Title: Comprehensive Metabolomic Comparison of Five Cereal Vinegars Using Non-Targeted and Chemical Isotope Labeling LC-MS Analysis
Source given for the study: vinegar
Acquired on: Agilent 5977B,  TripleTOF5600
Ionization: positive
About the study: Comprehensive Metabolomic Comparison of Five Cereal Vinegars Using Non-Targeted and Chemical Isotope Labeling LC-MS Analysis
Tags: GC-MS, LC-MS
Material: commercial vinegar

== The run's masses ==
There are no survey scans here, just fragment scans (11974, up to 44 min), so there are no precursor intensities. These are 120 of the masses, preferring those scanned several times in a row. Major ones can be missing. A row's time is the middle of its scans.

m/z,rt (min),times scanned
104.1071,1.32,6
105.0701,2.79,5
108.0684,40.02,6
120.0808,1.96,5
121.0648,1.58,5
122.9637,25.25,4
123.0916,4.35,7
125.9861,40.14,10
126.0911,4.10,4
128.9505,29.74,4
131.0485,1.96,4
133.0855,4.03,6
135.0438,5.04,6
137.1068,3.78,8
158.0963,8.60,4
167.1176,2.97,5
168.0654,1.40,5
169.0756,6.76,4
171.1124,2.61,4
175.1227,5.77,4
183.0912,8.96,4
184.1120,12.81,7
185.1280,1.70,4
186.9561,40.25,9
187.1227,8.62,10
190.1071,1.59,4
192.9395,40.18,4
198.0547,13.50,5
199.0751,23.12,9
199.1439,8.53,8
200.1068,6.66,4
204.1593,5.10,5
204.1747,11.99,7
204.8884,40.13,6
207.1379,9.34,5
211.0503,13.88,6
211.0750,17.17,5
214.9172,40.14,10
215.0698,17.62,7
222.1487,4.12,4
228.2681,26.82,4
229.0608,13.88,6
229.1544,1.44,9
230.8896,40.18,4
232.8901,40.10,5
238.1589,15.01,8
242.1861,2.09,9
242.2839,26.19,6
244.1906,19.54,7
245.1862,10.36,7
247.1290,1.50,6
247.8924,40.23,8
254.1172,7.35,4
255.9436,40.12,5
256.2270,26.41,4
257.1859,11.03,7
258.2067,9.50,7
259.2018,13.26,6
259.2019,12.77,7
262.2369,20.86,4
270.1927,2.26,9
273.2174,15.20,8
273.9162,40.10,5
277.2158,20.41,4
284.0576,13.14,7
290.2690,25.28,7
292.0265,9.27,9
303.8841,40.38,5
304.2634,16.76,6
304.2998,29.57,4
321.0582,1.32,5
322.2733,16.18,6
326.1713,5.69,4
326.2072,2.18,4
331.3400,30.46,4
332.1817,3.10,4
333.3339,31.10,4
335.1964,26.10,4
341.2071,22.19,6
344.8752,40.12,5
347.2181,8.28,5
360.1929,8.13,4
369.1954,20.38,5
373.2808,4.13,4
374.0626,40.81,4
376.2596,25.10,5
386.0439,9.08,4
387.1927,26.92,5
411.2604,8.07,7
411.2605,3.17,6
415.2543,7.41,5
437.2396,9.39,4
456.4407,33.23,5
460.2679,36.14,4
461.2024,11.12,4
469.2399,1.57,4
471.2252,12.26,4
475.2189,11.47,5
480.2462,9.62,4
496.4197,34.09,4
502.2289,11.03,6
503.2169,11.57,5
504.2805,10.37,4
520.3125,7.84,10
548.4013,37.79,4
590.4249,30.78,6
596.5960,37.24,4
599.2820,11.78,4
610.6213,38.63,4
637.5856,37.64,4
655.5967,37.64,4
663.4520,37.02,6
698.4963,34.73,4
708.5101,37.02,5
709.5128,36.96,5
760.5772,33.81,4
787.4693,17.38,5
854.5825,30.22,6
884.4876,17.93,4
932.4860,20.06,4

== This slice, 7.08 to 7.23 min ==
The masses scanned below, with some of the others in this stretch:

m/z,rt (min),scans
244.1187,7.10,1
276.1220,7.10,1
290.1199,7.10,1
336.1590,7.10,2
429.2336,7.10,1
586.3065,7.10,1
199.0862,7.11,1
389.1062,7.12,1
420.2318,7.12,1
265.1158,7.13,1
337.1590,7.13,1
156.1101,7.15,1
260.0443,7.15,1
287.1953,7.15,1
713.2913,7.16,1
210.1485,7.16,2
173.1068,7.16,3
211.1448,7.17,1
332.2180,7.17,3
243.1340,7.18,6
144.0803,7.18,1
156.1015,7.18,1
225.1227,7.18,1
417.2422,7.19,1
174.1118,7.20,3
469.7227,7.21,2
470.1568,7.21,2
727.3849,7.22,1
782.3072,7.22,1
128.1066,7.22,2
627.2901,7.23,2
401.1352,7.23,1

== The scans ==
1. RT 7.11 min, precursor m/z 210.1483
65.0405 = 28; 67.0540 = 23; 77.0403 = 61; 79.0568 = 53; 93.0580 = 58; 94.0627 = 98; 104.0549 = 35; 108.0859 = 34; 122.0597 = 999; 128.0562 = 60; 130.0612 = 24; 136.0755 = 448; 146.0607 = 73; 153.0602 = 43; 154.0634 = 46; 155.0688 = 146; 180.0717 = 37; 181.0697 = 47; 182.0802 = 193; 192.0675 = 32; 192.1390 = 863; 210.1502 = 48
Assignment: Best ion formula, uncertain: C12H20NO2+.
Peak formulas, by exact mass:
122.0597: C7H8NO+
136.0755: C8H10NO+
192.1390: C12H18NO+
210.1502: C12H20NO2+ precursor

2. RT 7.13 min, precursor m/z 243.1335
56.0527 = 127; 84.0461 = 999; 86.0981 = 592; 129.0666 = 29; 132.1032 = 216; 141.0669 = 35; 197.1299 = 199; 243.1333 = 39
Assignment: Best ion formula, uncertain: C11H19N2O4+. The call may need more than this one scan. Some main peaks are unassigned, so the spectrum may be mixed.

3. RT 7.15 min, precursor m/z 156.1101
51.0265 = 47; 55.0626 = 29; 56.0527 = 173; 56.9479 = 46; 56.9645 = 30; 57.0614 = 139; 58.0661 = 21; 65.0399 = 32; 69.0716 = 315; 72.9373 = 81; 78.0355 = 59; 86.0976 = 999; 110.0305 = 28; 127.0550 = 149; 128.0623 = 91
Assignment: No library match. No confident formula. By mass alone: 86.0976 C5H12N+. Commonly read as 86.0976 (leucine or isoleucine immonium), though other structures fit.

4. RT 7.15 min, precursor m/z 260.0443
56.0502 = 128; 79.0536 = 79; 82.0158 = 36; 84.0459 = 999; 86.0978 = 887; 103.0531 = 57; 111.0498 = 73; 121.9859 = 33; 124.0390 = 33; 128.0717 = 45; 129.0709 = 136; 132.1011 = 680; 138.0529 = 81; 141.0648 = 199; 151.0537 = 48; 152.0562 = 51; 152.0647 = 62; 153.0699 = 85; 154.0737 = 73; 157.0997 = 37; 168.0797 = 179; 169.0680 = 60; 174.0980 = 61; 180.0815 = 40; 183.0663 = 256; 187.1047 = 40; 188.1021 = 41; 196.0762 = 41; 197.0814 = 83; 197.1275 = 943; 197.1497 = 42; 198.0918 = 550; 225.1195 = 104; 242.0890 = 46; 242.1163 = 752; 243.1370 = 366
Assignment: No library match. No confident formula. By mass alone: 56.0502 C3H6N+.

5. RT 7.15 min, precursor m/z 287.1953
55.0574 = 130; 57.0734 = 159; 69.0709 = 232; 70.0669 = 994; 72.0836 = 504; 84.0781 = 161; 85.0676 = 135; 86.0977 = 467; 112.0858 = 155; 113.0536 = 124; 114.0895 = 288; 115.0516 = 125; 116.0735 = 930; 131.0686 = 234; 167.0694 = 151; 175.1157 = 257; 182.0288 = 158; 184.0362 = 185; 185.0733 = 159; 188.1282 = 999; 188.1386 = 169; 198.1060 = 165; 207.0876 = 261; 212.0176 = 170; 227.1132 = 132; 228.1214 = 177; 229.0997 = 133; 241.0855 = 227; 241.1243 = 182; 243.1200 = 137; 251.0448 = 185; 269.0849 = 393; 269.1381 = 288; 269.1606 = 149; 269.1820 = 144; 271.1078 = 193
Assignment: C14H27N2O4+; most likely C14H26N2O4 as [M+H]+. No structure assigned. Some main peaks are unassigned, so the spectrum may be mixed.

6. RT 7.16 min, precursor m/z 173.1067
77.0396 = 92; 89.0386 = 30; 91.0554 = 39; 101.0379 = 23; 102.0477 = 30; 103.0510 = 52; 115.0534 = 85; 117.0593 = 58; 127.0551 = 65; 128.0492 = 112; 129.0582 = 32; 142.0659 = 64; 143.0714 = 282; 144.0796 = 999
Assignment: Composition C11H13N2+; not identified further.

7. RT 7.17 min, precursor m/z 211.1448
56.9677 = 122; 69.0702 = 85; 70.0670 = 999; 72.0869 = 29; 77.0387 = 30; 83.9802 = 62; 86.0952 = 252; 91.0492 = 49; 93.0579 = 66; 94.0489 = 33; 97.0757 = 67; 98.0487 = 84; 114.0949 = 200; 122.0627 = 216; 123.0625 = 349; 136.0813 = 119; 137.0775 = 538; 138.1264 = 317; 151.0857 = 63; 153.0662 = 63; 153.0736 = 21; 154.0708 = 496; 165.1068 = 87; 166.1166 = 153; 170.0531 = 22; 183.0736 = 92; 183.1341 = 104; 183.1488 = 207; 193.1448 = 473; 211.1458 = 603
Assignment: Composition C11H19N2O2+; not identified further. Some main peaks are unassigned, so the spectrum may be mixed.

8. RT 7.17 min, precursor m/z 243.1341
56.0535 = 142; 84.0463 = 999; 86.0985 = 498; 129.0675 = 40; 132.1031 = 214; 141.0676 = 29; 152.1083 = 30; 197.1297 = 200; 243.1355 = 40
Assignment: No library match. No confident formula. Precursor loses CH2O2 to 197.1297. By mass alone: 132.1031 C6H14NO2+.

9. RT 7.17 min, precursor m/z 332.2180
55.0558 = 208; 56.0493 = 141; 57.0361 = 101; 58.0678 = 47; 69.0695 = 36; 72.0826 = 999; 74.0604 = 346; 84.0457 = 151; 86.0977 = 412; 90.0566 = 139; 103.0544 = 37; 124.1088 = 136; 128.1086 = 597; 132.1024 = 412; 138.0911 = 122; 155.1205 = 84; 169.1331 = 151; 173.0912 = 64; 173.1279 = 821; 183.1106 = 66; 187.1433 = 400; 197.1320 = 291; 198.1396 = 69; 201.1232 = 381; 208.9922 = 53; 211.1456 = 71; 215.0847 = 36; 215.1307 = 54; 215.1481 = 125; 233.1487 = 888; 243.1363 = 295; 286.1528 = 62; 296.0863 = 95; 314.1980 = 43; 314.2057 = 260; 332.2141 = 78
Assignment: C15H30N3O5+; most likely C15H29N3O5 as [M+H]+. No structure assigned. Likely class: Polypeptides.
Possible structures for C15H29N3O5 [M+H]+ (probability):
Val-Thr-Leu, CC(C)CC(NC(=O)C(NC(=O)C(N)C(C)C)C(C)O)C(=O)O: 12%
Val-Thr-Ile, CCC(C)C(NC(=O)C(NC(=O)C(N)C(C)C)C(C)O)C(=O)O: 5%
none of these: 83%
Peak formulas, by exact mass:
56.0493: C3H6N+
74.0604: C3H8NO+
86.0977: C5H12N+
132.1024: C6H14NO2+
138.0911: C8H12NO+
169.1331: C9H17N2O+
173.0912: C7H13N2O3+
173.1279: C8H17N2O2+
187.1433: C9H19N2O2+
201.1232: C9H17N2O3+
211.1456: C11H19N2O2+
233.1487: C10H21N2O4+
314.2057: C15H28N3O4+

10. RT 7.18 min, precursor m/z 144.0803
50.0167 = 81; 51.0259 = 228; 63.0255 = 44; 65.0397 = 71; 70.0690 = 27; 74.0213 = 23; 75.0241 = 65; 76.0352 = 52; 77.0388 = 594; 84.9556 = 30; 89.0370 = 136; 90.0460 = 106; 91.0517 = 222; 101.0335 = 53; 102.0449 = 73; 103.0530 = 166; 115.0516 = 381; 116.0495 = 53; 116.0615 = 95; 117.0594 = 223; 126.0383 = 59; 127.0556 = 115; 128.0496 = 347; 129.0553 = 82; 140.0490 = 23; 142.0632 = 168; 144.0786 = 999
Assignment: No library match. No confident formula. By mass alone: 128.0496 C9H6N+, 116.0495 C8H6N+, 77.0388 C6H5+, 65.0397 C5H5+.

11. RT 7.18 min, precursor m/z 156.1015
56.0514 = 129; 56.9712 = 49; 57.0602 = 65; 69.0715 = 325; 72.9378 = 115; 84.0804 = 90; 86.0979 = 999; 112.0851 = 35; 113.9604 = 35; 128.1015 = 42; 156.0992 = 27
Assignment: Composition C8H14NO2+; not identified further. Another ion of the same compound would help confirm this.

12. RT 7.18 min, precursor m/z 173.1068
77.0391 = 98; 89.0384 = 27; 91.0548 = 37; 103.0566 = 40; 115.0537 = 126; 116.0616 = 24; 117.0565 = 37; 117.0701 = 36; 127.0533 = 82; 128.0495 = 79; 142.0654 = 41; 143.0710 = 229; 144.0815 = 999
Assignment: Composition C11H13N2+; not identified further. Likely class: Indoles and derivatives.
Peak formulas, by exact mass:
77.0391: C6H5+
115.0537: C9H7+
127.0533: C10H7+
128.0495: C9H6N+
142.0654: C10H8N+
144.0815: C10H10N+

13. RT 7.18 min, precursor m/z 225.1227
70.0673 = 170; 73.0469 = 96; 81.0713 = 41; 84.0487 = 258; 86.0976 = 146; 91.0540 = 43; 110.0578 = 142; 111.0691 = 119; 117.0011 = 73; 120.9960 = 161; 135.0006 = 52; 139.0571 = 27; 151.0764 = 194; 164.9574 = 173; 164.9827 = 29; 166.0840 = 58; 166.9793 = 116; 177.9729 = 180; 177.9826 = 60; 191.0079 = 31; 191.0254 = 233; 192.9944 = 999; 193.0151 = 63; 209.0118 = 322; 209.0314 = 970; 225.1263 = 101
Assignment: Composition C11H17N2O3+; not identified further. Another ion of the same compound would help confirm this. Some main peaks are unassigned, so the spectrum may be mixed.

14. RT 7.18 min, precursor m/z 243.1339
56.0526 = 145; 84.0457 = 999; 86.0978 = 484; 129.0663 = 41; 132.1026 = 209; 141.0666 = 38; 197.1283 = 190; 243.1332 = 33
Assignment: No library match. No confident formula. Precursor loses CH2O2 to 197.1283. By mass alone: 132.1026 C6H14NO2+.

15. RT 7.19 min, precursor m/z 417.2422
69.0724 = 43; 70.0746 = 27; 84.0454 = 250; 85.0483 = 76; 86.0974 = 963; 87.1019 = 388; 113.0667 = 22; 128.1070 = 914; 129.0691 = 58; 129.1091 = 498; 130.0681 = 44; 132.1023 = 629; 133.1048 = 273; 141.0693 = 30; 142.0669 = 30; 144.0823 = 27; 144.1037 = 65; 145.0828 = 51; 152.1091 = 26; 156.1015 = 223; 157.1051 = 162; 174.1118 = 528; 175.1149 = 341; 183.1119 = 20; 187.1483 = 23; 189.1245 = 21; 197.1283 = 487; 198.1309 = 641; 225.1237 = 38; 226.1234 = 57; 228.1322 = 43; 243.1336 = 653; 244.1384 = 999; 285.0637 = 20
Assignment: Best ion formula, uncertain: C19H34N3O7+. The selected precursor is its M+1 isotope peak.

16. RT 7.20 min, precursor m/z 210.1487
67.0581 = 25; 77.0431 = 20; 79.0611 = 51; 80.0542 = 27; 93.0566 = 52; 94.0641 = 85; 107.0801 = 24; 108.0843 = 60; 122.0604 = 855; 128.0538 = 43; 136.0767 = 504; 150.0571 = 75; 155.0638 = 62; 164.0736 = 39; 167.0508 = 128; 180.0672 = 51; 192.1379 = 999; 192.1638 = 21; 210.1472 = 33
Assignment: Best ion formula, uncertain: C12H20NO2+.
Peak formulas, by exact mass:
122.0604: C7H8NO+
136.0767: C8H10NO+
192.1379: C12H18NO+
210.1472: C12H20NO2+ precursor

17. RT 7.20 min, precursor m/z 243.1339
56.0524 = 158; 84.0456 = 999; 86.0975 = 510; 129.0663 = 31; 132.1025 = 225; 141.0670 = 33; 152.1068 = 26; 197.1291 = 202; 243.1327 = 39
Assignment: Composition C11H19N2O4+; not identified further.
Peak formulas, by exact mass:
84.0456: C4H6NO+
86.0975: C5H12N+
132.1025: C6H14NO2+
197.1291: C10H17N2O2+
243.1327: C11H19N2O4+ precursor

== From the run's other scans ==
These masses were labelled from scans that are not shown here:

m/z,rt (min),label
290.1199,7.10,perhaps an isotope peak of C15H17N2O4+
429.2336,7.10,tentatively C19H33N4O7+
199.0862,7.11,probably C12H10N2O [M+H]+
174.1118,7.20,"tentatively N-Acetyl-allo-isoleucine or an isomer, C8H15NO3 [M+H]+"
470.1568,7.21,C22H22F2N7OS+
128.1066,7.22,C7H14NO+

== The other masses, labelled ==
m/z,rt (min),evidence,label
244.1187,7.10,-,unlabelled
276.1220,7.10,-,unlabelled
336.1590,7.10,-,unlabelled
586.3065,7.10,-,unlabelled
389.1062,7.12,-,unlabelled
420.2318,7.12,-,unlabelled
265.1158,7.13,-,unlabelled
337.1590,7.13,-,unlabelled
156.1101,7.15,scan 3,unlabelled
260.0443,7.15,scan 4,unlabelled
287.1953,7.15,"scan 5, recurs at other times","probably C14H26N2O4 [M+H]+ (the spectrum may be mixed) (perhaps background, or a peak's tail)"
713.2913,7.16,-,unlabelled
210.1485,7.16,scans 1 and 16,tentatively C12H20NO2+
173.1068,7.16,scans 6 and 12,probably C11H13N2+
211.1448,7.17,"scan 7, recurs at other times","probably C11H19N2O2+ (the spectrum may be mixed) (perhaps background, or a peak's tail)"
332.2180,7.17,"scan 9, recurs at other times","probably C15H29N3O5 [M+H]+ (perhaps background, or a peak's tail)"
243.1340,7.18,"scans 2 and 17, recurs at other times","tentatively C11H19N2O4+ (the spectrum may be mixed) (perhaps background, or a peak's tail)"
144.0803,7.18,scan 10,unlabelled
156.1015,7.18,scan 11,probably C8H14NO2+
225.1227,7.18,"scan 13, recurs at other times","probably C11H17N2O3+ (the spectrum may be mixed) (perhaps background, or a peak's tail)"
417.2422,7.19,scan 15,perhaps an isotope peak of C19H34N3O7+
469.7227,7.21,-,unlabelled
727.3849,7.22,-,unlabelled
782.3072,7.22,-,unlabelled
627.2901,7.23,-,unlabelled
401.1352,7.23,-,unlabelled